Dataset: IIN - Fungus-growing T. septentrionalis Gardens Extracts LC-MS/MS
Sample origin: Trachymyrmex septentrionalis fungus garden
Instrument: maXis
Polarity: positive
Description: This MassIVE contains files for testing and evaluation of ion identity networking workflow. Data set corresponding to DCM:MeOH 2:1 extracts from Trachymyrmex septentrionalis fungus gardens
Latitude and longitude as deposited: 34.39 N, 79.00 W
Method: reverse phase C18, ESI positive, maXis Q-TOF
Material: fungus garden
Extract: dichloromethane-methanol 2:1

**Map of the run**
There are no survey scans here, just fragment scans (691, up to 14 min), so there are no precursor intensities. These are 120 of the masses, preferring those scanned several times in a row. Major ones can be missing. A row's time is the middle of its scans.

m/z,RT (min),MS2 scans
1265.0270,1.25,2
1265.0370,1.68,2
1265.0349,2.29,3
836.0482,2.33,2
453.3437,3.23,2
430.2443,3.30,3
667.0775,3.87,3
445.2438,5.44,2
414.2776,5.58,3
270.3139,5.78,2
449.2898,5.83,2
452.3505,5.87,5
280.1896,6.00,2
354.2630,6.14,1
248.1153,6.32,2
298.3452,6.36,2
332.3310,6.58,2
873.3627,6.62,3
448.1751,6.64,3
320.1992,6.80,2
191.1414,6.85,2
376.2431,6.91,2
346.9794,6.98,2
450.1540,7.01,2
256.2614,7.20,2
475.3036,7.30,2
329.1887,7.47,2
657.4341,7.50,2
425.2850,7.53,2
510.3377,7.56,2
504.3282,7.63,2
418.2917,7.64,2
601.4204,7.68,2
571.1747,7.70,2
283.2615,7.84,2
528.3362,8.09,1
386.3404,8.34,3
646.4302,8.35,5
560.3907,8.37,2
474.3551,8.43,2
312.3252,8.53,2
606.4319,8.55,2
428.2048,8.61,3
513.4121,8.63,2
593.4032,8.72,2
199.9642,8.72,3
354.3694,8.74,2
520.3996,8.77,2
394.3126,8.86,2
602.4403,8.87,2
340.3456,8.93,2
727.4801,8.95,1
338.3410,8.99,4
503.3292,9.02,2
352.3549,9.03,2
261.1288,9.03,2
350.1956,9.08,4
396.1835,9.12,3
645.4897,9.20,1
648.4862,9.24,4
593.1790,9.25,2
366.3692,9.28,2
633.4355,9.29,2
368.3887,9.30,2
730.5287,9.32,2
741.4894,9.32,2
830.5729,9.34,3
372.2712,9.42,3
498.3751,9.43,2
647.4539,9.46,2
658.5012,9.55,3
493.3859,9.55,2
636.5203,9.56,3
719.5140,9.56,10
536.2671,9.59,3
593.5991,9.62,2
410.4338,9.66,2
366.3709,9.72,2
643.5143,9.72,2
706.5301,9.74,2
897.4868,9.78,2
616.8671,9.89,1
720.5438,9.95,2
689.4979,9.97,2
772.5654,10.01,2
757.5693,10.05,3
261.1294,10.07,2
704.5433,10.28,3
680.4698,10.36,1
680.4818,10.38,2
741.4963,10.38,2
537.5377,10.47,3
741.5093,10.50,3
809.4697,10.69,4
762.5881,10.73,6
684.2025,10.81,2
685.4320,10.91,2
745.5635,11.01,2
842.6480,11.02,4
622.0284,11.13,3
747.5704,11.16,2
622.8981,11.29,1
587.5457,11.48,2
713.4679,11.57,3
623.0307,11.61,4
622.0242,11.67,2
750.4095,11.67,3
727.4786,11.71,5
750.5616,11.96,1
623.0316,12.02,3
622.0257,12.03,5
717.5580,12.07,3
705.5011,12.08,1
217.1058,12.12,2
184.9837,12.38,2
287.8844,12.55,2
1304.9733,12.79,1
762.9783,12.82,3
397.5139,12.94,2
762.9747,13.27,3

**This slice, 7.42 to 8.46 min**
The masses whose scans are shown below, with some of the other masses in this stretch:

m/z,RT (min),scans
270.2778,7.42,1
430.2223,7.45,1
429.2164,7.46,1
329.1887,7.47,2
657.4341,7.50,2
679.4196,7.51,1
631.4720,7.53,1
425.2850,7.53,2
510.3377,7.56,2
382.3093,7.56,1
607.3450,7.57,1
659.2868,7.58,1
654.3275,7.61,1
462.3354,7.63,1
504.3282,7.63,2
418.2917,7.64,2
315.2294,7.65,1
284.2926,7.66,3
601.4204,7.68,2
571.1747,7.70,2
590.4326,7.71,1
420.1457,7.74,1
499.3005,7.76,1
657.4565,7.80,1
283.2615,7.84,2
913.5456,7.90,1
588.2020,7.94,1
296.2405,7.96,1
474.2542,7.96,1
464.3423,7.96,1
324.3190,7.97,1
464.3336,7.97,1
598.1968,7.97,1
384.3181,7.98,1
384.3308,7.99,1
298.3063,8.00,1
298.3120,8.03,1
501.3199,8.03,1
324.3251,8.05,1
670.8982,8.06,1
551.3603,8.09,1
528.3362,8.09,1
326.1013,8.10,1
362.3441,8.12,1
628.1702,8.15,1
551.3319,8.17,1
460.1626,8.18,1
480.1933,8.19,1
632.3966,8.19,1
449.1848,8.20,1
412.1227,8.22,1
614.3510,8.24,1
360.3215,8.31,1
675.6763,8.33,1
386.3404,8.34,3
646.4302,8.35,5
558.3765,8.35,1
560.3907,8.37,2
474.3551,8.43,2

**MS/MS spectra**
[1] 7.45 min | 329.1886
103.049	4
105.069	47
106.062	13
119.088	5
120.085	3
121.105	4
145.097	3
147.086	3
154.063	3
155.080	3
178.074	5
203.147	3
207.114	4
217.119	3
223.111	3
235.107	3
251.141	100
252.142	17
Mass differences fit C6H6 to 251.141. Ranked ion formulas (unconfirmed): C16H29N2O3S+ 0.27.

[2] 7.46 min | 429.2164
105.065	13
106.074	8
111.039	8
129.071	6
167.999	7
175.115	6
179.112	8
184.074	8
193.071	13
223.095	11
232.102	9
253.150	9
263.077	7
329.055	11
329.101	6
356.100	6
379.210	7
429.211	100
By mass alone: 129.071 C10H9+, 105.065 C3H9N2O2+.

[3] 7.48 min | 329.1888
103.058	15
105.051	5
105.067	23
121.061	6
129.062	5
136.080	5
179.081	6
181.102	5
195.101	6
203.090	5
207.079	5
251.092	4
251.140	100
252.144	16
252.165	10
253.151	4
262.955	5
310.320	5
Ranked ion formulas (unconfirmed): C16H29N2O3S+ 0.22.

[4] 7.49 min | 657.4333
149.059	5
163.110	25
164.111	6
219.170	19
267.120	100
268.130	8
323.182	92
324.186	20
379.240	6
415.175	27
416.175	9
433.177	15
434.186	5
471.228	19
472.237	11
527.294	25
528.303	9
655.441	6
Tentatively CC(C)(C)c1cc(CCC(=O)OCC(CO)(CO)COC(=O)CCc2cc(C(C)(C)C)c(O)c(C(C)(C)C)c2)cc(C(C)(C)C)c1O (C39H60O8, [M+H]+). A better scan would help confirm this.
Possible structures for C39H60O8 [M+H]+ (probability):
  CC(C)(C)c1cc(CCC(=O)OCC(CO)(CO)COC(=O)CCc2cc(C(C)(C)C)c(O)c(C(C)(C)C)c2)cc(C(C)(C)C)c1O (0.52)
  none of these (0.48)
Assigned peaks:
  m/z 149.059 C9H9O2+
  m/z 267.120 C14H19O5+
  m/z 323.182 C18H27O5+
  m/z 415.175 C23H27O7+

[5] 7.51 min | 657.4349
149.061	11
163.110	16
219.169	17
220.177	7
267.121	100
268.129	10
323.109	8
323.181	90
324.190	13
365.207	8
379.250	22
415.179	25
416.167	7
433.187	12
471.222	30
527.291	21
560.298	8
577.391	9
Best ion formula, uncertain: C39H61O8+.
Possible structures for C39H60O8 [M+H]+ (probability):
  CC(C)(C)c1cc(CCC(=O)OCC(CO)(CO)COC(=O)CCc2cc(C(C)(C)C)c(O)c(C(C)(C)C)c2)cc(C(C)(C)C)c1O (0.38)
  CC(C)(C)c1cc(CCC(=O)OCC(C)(COC(=O)CCc2cc(C(C)(C)C)c(O)c(C(C)(C)C)c2)C(O)O)cc(C(C)(C)C)c1O (0.11)
  none of these (0.51)
Assigned peaks:
  m/z 149.061 C9H9O2+
  m/z 267.121 C14H19O5+
  m/z 323.109 C23H15O2+
  m/z 323.181 C25H23+
  m/z 379.250 C22H35O5+
  m/z 433.187 C23H29O8+
  m/z 577.391 C37H53O5+

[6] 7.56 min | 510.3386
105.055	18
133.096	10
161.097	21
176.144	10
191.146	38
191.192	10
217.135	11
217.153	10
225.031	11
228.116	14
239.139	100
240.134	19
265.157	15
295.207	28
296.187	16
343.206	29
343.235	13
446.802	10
Best ion formula, uncertain: C35H44NO2+. A better scan would help confirm this. Some main peaks are unassigned, so the spectrum may be mixed.

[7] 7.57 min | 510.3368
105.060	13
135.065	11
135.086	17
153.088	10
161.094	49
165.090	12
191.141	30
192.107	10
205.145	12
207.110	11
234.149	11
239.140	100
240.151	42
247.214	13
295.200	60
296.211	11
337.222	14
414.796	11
Best ion formula, uncertain: C35H44NO2+. A better scan would help confirm this. Some main peaks are unassigned, so the spectrum may be mixed.

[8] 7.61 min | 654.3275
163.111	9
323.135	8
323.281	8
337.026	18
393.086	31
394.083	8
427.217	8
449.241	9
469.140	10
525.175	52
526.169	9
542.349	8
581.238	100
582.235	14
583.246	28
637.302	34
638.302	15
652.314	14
Mass differences fit NH3 to 637.302.

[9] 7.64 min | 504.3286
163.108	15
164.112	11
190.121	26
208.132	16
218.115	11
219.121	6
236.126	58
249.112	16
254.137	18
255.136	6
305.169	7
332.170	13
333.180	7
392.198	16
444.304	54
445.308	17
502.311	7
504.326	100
C27H47NNaO6+; most likely C27H47NO6 as [M+Na]+. No structure assigned. A better scan would help confirm this.
Assigned peaks:
  m/z 163.108 C9H16NaO+
  m/z 218.115 C11H17NNaO2+
  m/z 219.121 C10H19O5+
  m/z 249.112 C14H17O4+
  m/z 504.326 C27H47NNaO6+ precursor

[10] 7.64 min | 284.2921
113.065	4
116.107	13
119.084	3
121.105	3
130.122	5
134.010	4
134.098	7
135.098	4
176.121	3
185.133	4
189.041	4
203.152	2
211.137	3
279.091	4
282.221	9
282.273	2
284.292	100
Best ion formula, uncertain: C18H38NO+. A better scan would help confirm this.

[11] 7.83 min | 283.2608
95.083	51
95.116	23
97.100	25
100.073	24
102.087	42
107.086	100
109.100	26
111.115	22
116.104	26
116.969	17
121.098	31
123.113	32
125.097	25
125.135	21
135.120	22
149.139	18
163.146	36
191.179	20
Best ion formula, uncertain: C18H35O2+. Some main peaks are unassigned, so the spectrum may be mixed.

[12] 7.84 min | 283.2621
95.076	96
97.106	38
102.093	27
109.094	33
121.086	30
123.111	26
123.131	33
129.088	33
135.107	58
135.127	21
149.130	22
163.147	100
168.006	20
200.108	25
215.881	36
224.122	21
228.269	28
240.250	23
Best ion formula, uncertain: C18H35O2+. A better scan would help confirm this. Some main peaks are unassigned, so the spectrum may be mixed.

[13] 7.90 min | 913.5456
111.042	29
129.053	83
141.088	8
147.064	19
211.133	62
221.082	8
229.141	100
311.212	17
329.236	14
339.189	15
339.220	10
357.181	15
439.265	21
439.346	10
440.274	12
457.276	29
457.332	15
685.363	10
Best ion formula, uncertain: C48H81O16+. A better scan would help confirm this. Some main peaks are unassigned, so the spectrum may be mixed.

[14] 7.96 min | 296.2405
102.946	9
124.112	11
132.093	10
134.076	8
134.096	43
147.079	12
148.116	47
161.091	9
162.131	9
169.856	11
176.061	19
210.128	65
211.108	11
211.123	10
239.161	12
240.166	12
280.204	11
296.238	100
By mass alone: 124.112 C8H14N+.

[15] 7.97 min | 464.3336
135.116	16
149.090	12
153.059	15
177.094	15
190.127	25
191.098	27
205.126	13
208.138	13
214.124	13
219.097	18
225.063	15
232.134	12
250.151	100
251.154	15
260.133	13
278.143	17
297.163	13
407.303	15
Best ion formula, uncertain: C27H46NO5+. A better scan would help confirm this. Some main peaks are unassigned, so the spectrum may be mixed.

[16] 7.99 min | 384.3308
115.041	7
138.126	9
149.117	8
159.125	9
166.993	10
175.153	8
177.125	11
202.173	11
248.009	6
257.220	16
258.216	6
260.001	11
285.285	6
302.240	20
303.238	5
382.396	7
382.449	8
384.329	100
By mass alone: 149.117 C7H17O3+.

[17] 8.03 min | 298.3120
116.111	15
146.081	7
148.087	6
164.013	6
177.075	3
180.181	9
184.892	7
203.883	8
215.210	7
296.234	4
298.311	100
Best ion formula, uncertain: C19H40NO+. A better scan would help confirm this.

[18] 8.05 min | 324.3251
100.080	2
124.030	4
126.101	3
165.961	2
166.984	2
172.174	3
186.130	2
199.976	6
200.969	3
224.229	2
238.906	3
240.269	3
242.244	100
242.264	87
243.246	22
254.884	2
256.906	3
Best ion formula, uncertain: C21H42NO+. Some main peaks are unassigned, so the spectrum may be mixed.

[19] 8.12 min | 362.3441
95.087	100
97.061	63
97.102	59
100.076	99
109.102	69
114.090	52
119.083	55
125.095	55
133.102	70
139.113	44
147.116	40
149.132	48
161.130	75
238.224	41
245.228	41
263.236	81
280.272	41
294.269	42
Best ion formula, uncertain: C24H44NO+. A better scan would help confirm this.
Assigned peaks:
  m/z 95.087 C7H11+
  m/z 97.102 C7H13+
  m/z 100.076 C5H10NO+
  m/z 109.102 C8H13+
  m/z 114.090 C6H12NO+
  m/z 125.095 C8H13O+
  m/z 133.102 C10H13+
  m/z 139.113 C9H15O+
  m/z 147.116 C11H15+
  m/z 149.132 C11H17+
  m/z 245.228 C18H29+
  m/z 263.236 C18H31O+ (C6H13N lost)

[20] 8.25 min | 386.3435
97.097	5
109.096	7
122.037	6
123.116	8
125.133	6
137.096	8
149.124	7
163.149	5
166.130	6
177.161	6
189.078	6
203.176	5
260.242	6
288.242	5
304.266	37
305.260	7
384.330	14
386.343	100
Best ion formula, uncertain: C26H44NO+. A better scan would help confirm this.

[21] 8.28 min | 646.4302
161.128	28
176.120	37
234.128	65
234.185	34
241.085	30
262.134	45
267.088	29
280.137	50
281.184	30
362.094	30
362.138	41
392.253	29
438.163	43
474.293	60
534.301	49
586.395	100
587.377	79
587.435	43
C35H61NNaO8+; most likely C35H61NO8 as [M+Na]+. No structure assigned. A better scan would help confirm this.
Assigned peaks:
  m/z 234.128 C17H16N+
  m/z 234.185 C15H24NO+
  m/z 267.088 C13H15O6+
  m/z 280.137 C11H22NO7+
  m/z 534.301 C27H45NNaO8+

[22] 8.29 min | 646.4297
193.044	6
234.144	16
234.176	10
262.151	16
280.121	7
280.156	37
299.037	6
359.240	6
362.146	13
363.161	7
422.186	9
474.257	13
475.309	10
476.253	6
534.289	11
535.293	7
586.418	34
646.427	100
C35H61NNaO8+; most likely C35H61NO8 as [M+Na]+. No structure assigned. A better scan would help confirm this.
Assigned peaks:
  m/z 280.156 C15H22NO4+
  m/z 475.309 C28H43O6+
  m/z 646.427 C35H61NNaO8+ precursor

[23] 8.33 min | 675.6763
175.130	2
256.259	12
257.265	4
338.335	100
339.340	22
Best ion formula, uncertain: C44H87N2O2+. This ion alone may not settle the call. Some main peaks are unassigned, so the spectrum may be mixed.

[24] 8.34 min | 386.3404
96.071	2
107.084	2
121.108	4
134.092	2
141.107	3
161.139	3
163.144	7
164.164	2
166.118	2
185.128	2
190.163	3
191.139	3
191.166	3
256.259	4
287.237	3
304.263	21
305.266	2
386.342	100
Best ion formula, uncertain: C26H44NO+. A better scan would help confirm this.

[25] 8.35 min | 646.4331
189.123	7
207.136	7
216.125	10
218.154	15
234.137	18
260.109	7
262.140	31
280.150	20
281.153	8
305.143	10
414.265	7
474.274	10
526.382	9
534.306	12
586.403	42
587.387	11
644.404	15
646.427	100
C35H61NNaO8+; most likely C35H61NO8 as [M+Na]+. No structure assigned. A better scan would help confirm this.
Assigned peaks:
  m/z 189.123 C11H18NaO+
  m/z 218.154 C14H20NO+
  m/z 260.109 C9H19NNaO6+
  m/z 262.140 C13H21NNaO3+
  m/z 280.150 C13H23NNaO4+
  m/z 414.265 C23H37NNaO4+
  m/z 534.306 C27H45NNaO8+
  m/z 586.403 C33H57NNaO6+ (C2H4O2 lost)
  m/z 587.387 C33H56NaO7+ (C2H5NO lost)
  m/z 646.427 C35H61NNaO8+ precursor

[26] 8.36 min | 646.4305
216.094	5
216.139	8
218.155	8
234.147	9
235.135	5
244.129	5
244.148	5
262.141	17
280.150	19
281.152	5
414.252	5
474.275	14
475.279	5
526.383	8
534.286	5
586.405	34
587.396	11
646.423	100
Best ion formula, uncertain: C35H61NNaO8+.
Assigned peaks:
  m/z 216.139 C14H18NO+
  m/z 218.155 C14H20NO+
  m/z 262.141 C13H21NNaO3+
  m/z 280.150 C13H23NNaO4+
  m/z 414.252 C21H36NO7+
  m/z 586.405 C33H57NNaO6+ (C2H4O2 lost)
  m/z 646.423 C35H61NNaO8+ precursor

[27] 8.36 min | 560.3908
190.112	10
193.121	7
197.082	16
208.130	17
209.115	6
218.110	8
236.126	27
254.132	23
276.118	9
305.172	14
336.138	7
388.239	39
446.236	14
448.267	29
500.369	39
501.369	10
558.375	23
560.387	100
C31H55NNaO6+; most likely C31H55NO6 as [M+Na]+. No structure assigned. A better scan would help confirm this.
Assigned peaks:
  m/z 197.082 C10H13O4+
  m/z 208.130 C10H19NNaO2+
  m/z 209.115 C10H18NaO3+
  m/z 236.126 C11H19NNaO3+
  m/z 276.118 C13H19NNaO4+
  m/z 448.267 C23H39NNaO6+
  m/z 500.369 C29H51NNaO4+ (C2H4O2 lost)
  m/z 560.387 C31H55NNaO6+ precursor

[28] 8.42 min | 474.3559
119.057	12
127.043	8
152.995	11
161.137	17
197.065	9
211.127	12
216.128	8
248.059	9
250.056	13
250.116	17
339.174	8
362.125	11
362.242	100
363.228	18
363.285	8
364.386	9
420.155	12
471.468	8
Best ion formula, uncertain: C27H49NNaO4+. This ion alone may not settle the call.
Assigned peaks:
  m/z 363.285 C21H40NaO3+

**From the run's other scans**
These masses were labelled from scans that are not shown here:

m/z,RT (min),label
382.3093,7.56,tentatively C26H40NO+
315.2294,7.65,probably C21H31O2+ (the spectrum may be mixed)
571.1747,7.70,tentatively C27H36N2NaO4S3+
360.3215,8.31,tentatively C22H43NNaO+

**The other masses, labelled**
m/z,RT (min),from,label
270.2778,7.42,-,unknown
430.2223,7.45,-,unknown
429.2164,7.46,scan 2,unknown
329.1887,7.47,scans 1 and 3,unknown
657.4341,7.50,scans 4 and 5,"tentatively CC(C)(C)c1cc(CCC(=O)OCC(CO)(CO)COC(=O)CCc2cc(C(C)(C)C)c(O)c(C(C)(C)C)c2)cc(C(C)(C)C)c1O, C39H60O8 [M+H]+, usually a lab contaminant"
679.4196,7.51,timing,"probably [M+Na]+ of the molecule that gives 657.4341 (C39H60O8), usually a lab contaminant"
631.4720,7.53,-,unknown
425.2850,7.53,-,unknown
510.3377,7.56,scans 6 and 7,tentatively C35H44NO2+ (the spectrum may be mixed)
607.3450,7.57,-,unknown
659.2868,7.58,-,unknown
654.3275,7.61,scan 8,unknown
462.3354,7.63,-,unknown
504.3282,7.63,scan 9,probably C27H47NO6 [M+Na]+
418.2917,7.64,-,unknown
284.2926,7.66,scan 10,tentatively C18H38NO+
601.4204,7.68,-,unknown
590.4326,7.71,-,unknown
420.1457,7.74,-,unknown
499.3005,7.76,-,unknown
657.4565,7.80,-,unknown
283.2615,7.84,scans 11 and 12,tentatively C18H35O2+ (the spectrum may be mixed)
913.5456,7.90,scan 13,tentatively C48H81O16+ (the spectrum may be mixed)
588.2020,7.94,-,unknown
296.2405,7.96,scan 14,unknown
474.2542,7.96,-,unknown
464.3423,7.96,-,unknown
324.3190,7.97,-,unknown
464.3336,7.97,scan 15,tentatively C27H46NO5+ (the spectrum may be mixed)
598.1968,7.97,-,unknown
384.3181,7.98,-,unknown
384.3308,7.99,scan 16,unknown
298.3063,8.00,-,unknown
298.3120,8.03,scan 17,tentatively C19H40NO+
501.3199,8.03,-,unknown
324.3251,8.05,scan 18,tentatively C21H42NO+ (the spectrum may be mixed)
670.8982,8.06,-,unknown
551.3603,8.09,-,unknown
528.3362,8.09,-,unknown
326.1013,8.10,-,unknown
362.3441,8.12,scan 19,tentatively C24H44NO+
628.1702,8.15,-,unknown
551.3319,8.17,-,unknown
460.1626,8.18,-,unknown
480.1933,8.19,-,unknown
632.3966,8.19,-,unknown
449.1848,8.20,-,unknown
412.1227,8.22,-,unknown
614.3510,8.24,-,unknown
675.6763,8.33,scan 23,tentatively C44H87N2O2+ (the spectrum may be mixed)
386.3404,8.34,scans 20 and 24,tentatively C26H44NO+
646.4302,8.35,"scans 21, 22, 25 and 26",probably C35H61NO8 [M+Na]+
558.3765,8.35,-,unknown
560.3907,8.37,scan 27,probably C31H55NO6 [M+Na]+
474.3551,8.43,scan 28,tentatively C27H49NNaO4+

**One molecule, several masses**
- At 7.50 min, 2 masses probably come from one molecule, tentatively CC(C)(C)c1cc(CCC(=O)OCC(CO)(CO)COC(=O)CCc2cc(C(C)(C)C)c(O)c(C(C)(C)C)c2)cc(C(C)(C)C)c1O (C39H60O8), usually a lab contaminant: 657.4341 [M+H]+ and 679.4196 [M+Na]+.